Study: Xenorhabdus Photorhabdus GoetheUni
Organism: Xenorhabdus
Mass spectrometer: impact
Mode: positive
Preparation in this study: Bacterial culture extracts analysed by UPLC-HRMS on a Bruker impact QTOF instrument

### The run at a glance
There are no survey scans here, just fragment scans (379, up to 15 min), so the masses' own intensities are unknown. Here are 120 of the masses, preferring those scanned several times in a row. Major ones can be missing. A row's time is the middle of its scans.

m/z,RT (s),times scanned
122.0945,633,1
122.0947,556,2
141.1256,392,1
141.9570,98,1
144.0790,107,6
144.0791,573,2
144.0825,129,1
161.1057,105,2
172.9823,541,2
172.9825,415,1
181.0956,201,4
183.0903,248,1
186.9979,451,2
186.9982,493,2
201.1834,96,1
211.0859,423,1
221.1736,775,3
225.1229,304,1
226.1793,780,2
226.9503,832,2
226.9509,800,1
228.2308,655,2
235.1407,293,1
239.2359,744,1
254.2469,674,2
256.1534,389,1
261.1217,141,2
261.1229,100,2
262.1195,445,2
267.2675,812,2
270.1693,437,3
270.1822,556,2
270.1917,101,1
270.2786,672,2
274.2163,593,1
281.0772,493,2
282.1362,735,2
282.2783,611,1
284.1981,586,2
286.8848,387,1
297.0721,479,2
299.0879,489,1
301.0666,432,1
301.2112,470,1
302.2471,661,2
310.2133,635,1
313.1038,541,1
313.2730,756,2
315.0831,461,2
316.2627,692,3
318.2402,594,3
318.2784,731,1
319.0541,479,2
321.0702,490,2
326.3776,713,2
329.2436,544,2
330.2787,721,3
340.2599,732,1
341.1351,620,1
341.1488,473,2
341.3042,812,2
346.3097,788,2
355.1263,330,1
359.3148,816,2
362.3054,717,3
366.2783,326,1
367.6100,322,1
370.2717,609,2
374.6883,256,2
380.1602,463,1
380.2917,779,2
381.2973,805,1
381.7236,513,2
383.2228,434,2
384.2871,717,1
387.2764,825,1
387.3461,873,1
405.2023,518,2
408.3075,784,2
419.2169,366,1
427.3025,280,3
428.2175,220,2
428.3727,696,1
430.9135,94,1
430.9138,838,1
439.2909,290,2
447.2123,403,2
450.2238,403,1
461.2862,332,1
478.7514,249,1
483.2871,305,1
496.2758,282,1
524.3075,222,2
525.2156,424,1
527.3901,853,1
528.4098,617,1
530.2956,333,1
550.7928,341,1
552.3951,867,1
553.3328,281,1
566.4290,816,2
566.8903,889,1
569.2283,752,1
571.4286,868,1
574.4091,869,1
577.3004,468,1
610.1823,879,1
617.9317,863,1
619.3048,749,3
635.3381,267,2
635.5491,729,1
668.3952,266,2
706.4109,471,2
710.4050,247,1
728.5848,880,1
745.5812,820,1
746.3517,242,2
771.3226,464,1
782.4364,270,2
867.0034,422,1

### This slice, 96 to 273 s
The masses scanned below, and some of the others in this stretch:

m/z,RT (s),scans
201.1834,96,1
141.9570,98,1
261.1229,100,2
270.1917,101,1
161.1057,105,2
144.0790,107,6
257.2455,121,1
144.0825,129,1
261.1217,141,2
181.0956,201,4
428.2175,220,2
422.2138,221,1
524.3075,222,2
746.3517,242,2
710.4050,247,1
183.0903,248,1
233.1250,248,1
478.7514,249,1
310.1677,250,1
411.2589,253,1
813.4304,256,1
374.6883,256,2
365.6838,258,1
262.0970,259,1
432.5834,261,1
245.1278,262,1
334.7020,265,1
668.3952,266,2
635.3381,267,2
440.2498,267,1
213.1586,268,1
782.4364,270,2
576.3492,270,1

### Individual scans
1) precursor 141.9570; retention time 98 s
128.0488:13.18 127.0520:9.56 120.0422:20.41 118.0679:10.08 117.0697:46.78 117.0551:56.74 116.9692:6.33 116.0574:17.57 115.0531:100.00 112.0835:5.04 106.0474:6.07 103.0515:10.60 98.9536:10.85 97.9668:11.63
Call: Precursor loses CO2 to 97.9668.

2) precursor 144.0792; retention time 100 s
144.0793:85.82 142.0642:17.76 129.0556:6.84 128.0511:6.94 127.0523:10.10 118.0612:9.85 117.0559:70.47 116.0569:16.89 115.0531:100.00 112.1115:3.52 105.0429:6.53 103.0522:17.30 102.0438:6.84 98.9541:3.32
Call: The ion is C10H10N+. Estimated probability 1.00. Class: Indoles and derivatives.
Fragment ions:
- 115.0531 C9H7+ (CH3N lost)
- 117.0559 C8H7N+•
- 127.0523 C10H7+ (NH3 lost)
- 144.0793 C10H10N+ (precursor)

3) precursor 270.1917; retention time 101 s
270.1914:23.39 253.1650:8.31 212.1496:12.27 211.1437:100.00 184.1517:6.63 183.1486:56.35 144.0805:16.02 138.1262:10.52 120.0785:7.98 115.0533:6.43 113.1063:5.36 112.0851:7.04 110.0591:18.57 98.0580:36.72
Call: The ion is C12H24N5O2+. This scan alone may not settle the call.

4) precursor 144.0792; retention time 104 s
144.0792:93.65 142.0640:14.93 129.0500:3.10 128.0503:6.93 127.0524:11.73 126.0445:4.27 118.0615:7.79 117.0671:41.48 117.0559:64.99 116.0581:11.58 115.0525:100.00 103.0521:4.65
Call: The ion is C10H10N+. Estimated probability 0.98. Class: Indoles and derivatives.
Fragment ions:
- 115.0525 C9H7+ (CH3N lost)
- 117.0559 C8H7N+•
- 127.0524 C10H7+ (NH3 lost)
- 144.0792 C10H10N+ (precursor)

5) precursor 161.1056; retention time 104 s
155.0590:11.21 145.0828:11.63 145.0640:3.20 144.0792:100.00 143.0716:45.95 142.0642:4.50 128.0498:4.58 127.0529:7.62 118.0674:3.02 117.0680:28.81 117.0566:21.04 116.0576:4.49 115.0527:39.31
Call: Likely formula C10H12N2 ([M+H]+, ion C10H13N2+). Estimated probability 0.99. Class: Indoles and derivatives.
Fragment ions:
- 115.0527 C9H7+ (CH6N2 lost)
- 117.0566 C8H7N+•
- 117.0680 C9H9+ (CH4N2 lost)
- 143.0716 C10H9N+•
- 144.0792 C10H10N+ (NH3 lost)
Candidates for C10H12N2 [M+H]+, with the chance of each:
- Tryptamine, NCCc1c[nH]c2ccccc12: 41%
- something else: 59%

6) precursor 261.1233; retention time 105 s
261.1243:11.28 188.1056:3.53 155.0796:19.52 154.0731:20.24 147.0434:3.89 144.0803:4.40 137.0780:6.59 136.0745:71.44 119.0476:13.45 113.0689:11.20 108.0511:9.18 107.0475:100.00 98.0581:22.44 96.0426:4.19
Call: cyclo(tyrosyl-prolyl), C14H16N2O3, [M+H]+, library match (level 2). SMILES O=C1C(Cc2ccc(O)cc2)N=C(O)C2CCCN12. Belongs to Carboxylic acids and derivatives.
Fragment ions:
- 96.0426 C5H6NO+
- 98.0581 C5H8NO+
- 107.0475 C7H7O+ hydroxybenzyl
- 113.0689 C5H9N2O+
- 119.0476 C8H7O+
- 136.0745 C8H10NO+ tyrosine immonium
- 147.0434 C9H7O2+
- 154.0731 C7H10N2O2+•
- 155.0796 C7H11N2O2+
- 188.1056 C12H14NO+ (C2H3NO2 lost)

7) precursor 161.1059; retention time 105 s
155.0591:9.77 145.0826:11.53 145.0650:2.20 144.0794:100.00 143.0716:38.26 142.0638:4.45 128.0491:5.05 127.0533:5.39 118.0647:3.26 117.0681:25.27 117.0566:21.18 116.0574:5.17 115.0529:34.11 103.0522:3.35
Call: Likely formula C10H12N2 ([M+H]+, ion C10H13N2+). Estimated probability 0.99. Class: Indoles and derivatives.
Fragment ions:
- 115.0529 C9H7+ (CH6N2 lost)
- 117.0566 C8H7N+•
- 117.0681 C9H9+ (CH4N2 lost)
- 143.0716 C10H9N+•
- 144.0794 C10H10N+ (NH3 lost)
Candidates for C10H12N2 [M+H]+, with the chance of each:
- Tryptamine, NCCc1c[nH]c2ccccc12: 41%
- something else: 59%

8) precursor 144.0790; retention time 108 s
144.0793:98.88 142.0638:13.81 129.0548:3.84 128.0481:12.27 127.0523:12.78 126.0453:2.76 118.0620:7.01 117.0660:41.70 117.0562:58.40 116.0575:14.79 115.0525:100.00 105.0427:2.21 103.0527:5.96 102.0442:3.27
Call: Elutes with scan 5, and the two masses fit one molecule, C10H12N2, as [M+H]+ there and [M+H-NH3]+ here. From this scan alone: Precursor loses NH3 to 127.0523. Small ions: 142.0638 C10H8N+, 128.0481 C9H6N+, 127.0523 C10H7+, 115.0525 C9H7+, 103.0527 C8H7+.

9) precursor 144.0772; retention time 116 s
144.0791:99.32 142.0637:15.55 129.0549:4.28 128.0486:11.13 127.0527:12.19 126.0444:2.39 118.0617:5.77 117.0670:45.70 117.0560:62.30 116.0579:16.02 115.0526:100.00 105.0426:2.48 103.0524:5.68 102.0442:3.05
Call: This mass peaks at the same time as that of scan 5, and together they fit one molecule, C10H12N2, as [M+H]+ there and [M+H-NH3]+ here. Without that clue: Small ions: 127.0527 C10H7+, 115.0526 C9H7+, 103.0524 C8H7+.

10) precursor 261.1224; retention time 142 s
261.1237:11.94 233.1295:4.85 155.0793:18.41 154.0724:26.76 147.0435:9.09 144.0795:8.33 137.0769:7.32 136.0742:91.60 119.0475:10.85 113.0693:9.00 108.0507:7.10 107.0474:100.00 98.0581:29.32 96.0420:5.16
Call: [M+H]+ of C14H16N2O3. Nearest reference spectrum cyclo(tyrosyl-prolyl), O=C1C(Cc2ccc(O)cc2)N=C(O)C2CCCN12; the fit is partial, so an isomer is as likely. Compound class: Organic acids and derivatives / Carboxylic acids and derivatives.
Fragment ions:
- 98.0581 C5H8NO+
- 107.0474 C7H7O+
- 113.0693 C5H9N2O+
- 119.0475 C8H7O+
- 136.0742 C8H10NO+
- 147.0435 C9H7O2+
- 154.0724 C7H10N2O2+•
- 155.0793 C7H11N2O2+
- 261.1237 C14H17N2O3+ (precursor)

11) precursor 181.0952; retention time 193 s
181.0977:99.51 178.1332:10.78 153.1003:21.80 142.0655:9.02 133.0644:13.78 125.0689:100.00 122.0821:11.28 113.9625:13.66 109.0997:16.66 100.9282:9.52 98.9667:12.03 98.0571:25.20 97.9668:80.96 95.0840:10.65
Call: Precursor loses CO to 153.1003. Small ions: 109.0997 C8H13+, 95.0840 C7H11+.

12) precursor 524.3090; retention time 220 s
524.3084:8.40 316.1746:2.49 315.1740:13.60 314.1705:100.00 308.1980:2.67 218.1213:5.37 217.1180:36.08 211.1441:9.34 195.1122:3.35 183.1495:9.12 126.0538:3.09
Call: Likely formula C25H41N5O7 ([M+H]+, ion C25H42N5O7+). Estimated probability 0.98. Class: Polypeptides.
Fragment ions:
- 217.1180 C12H15N3O+•
- 524.3084 C25H42N5O7+ (precursor)
Candidates for C25H41N5O7 [M+H]+, with the chance of each:
- CCC(C)C(NC(=O)C1CCCN1)C(=O)N1CCCC1C(=O)N1CCCC1C(=O)NC(C(=O)O)C(C)O (in silico): 16%
- CC(C)CC(NC(=O)C1CCCN1)C(=O)N1CCCC1C(=O)N1CCCC1C(=O)NC(C(=O)O)C(C)O (in silico): 8%
- something else: 76%

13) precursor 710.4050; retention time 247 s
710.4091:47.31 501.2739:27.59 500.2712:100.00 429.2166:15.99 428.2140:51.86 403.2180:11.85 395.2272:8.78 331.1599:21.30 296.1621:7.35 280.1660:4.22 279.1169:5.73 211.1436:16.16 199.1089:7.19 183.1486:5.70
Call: Best ion formula, uncertain: C33H56N7O10+. Estimated probability 0.60.
Fragment ions:
- 199.1089 C14H15O+
- 280.1660 C19H22NO+
- 296.1621 C19H22NO2+
- 403.2180 C22H31N2O5+
- 428.2140 C23H30N3O5+
- 500.2712 C27H38N3O6+
- 710.4091 C33H56N7O10+ (precursor)

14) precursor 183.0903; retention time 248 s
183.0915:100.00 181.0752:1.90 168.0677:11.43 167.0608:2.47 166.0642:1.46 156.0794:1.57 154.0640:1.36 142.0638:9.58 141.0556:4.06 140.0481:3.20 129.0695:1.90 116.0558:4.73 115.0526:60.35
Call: Formula candidates: C12H11N2+, score 0.78. The first would be C12H10N2 as [M+H]+. Assuming C12H11N2+: fragment formulas: 142.0638 C10H8N+, 140.0481 C10H6N+, 115.0526 C9H7+.

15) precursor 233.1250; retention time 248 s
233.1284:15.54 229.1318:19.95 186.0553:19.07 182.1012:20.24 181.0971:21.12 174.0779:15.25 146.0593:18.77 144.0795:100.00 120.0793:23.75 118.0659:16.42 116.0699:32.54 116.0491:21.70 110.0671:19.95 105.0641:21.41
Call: Small ions: 120.0793 C8H10N+, 116.0699 C5H10NO2+, 105.0641 C3H9N2O2+.

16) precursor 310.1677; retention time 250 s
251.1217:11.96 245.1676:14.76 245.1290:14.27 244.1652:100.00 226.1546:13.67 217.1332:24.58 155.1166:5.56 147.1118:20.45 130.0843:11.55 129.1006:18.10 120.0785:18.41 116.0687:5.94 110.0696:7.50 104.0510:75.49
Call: Small ions: 155.1166 C8H15N2O+, 116.0687 C5H10NO2+, 110.0696 C5H8N3+. Formula candidates: C13H28NO5S+, score 0.10.

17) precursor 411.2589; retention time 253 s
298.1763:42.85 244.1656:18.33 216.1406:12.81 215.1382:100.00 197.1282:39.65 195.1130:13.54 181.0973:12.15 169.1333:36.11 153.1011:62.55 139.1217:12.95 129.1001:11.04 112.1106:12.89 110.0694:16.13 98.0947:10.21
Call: Best ion formula, uncertain: C20H35N4O5+. This scan alone may not settle the call.

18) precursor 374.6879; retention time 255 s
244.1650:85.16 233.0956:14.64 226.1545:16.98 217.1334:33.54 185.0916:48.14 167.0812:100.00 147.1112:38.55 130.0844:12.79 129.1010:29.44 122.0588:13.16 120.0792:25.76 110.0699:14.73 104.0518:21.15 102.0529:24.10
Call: Small ions: 147.1112 C6H15N2O2+, 120.0792 C8H10N+, 110.0699 C5H8N3+.

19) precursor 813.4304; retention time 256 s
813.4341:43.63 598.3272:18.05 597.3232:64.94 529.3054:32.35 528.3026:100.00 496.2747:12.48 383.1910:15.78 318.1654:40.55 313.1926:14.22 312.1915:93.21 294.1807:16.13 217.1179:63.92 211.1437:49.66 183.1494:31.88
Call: Likely formula C36H60N8O13 ([M+H]+, ion C36H61N8O13+). Estimated probability 0.81.
Fragment ions:
- 217.1179 C10H13N6+
- 496.2747 C28H38N3O5+
- 813.4341 C36H61N8O13+ (precursor)

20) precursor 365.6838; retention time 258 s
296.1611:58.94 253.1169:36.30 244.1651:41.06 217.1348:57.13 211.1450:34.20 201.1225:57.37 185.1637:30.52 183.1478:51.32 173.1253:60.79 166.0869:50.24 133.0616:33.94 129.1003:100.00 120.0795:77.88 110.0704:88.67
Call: Small ions: 120.0795 C8H10N+.

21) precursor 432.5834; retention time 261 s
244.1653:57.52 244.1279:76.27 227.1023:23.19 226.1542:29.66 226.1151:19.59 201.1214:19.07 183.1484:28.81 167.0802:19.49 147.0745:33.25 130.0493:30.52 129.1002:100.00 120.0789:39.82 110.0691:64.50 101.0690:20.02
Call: Small ions: 147.0745 C5H11N2O3+, 130.0493 C5H8NO3+, 120.0789 C8H10N+, 101.0690 C4H9N2O+.

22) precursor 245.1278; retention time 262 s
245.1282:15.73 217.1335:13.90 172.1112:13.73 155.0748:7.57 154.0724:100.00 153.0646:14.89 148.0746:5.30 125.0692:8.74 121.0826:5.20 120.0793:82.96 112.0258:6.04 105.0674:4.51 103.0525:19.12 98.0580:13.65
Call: The ion is C14H17N2O2+. Estimated probability 1.00. Class: Carboxylic acids and derivatives.
Fragment ions:
- 103.0525 C8H7+
- 120.0793 C8H10N+
- 125.0692 C6H9N2O+
- 148.0746 C9H10NO+ (C5H7NO lost)
- 153.0646 C7H9N2O2+ (C7H8 lost)
- 154.0724 C7H10N2O2+•
- 172.1112 C12H14N+ (C2H3NO2 lost)
- 245.1282 C14H17N2O2+ (precursor)

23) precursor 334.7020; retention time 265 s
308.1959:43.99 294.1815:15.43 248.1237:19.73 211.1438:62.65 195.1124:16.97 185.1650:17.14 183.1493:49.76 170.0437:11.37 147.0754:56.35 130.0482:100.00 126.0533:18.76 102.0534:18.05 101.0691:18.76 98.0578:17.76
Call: Small ions: 130.0482 C5H8NO3+, 102.0534 C4H8NO2+, 101.0691 C4H9N2O+.

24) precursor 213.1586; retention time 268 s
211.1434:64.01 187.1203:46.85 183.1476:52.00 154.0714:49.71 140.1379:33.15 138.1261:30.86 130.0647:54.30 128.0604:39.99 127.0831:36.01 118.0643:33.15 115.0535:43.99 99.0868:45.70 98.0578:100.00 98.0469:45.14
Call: Best ion formula, uncertain: C11H21N2O2+. This scan alone may not settle the call. Much of the strong signal is not assigned to this ion.

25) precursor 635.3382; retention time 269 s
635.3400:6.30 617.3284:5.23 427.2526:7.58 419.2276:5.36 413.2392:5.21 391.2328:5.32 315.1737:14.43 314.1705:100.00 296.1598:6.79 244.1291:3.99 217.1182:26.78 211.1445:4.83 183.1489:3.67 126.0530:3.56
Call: Likely formula C30H46N6O9 ([M+H]+, ion C30H47N6O9+). Estimated probability 0.91. Class: Polypeptides.
Fragment ions:
- 217.1182 C10H13N6+
- 391.2328 C25H31N2O2+
- 413.2392 C24H33N2O4+
- 635.3400 C30H47N6O9+ (precursor)
Candidates for C30H46N6O9 [M+H]+, with the chance of each:
- CC(C)CC(NC(=O)C1CCCN1C(=O)C1CCC(=O)N1)C(=O)N1CCCC1C(=O)N1CCCC1C(=O)NC(C(=O)O)C(C)O (in silico): 13%
- CCC(C)C(NC(=O)C1CCCN1C(=O)C1CCC(=O)N1)C(=O)N1CCCC1C(=O)N1CCCC1C(=O)NC(C(=O)O)C(C)O (in silico): 3%
- something else: 84%

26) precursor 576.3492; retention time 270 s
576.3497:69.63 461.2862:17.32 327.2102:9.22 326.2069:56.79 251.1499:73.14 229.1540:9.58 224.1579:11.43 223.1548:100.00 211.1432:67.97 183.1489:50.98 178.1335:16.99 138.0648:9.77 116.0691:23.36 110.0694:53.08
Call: Small ions: 116.0691 C5H10NO2+, 110.0694 C5H8N3+.

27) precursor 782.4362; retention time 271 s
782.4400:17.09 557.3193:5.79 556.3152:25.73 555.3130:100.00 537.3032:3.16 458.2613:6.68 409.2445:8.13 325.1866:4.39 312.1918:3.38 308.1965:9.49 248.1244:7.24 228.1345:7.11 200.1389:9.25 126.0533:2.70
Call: Tentatively CCC(C)C(NC(=O)C(N)CC(N)=O)C(=O)N1CCCC1C(=O)N1CCCC1C(=O)NC(CC(C)C)C(=O)NC(C(=O)NC(CCC(N)=O)C(=O)O)C(C)O or a related isomer (C35H59N9O11, [M+H]+). Estimated probability 0.52. Class: Polypeptides.
Fragment ions:
- 409.2445 C25H33N2O3+
- 782.4400 C35H60N9O11+ (precursor)
Candidates for C35H59N9O11 [M+H]+, with the chance of each:
- CCC(C)C(NC(=O)C(N)CC(N)=O)C(=O)N1CCCC1C(=O)N1CCCC1C(=O)NC(CC(C)C)C(=O)NC(C(=O)NC(CCC(N)=O)C(=O)O)C(C)O: 26%
- something else: 74%

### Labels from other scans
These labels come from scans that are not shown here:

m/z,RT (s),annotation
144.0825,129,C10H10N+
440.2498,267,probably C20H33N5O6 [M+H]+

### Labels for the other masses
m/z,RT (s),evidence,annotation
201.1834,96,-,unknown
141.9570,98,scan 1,unknown
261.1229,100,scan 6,"putatively cyclo(tyrosyl-prolyl), C14H16N2O3 [M+H]+"
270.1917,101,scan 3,probably C12H24N5O2+
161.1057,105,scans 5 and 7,probably C10H12N2 [M+H]+
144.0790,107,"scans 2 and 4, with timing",probably [M+H-NH3]+ of the molecule that gives 161.1057 (C10H12N2)
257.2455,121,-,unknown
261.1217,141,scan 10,"tentatively cyclo(tyrosyl-prolyl) or an isomer, C14H16N2O3 [M+H]+"
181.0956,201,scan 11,unknown
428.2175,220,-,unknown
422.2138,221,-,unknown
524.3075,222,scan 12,probably C25H41N5O7 [M+H]+
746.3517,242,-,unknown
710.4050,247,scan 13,tentatively C33H56N7O10+
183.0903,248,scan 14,unknown
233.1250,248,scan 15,unknown
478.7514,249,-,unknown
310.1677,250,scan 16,unknown
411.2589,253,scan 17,tentatively C20H35N4O5+
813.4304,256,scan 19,probably C36H60N8O13 [M+H]+
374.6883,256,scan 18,unknown
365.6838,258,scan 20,unknown
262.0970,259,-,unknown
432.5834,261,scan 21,unknown
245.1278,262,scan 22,C14H17N2O2+
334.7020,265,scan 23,unknown
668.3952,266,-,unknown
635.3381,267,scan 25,probably C30H46N6O9 [M+H]+
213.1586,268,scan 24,tentatively C11H21N2O2+ (the spectrum may be mixed)
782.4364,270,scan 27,"tentatively CCC(C)C(NC(=O)C(N)CC(N)=O)C(=O)N1CCCC1C(=O)N1CCCC1C(=O)NC(CC(C)C)C(=O)NC(C(=O)NC(CCC(N)=O)C(=O)O)C(C)O or an isomer, C35H59N9O11 [M+H]+"
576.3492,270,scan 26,unknown

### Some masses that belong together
- At 105 s, 2 masses probably come from one molecule, C10H12N2: 161.1057 [M+H]+ and 144.0790 [M+H-NH3]+.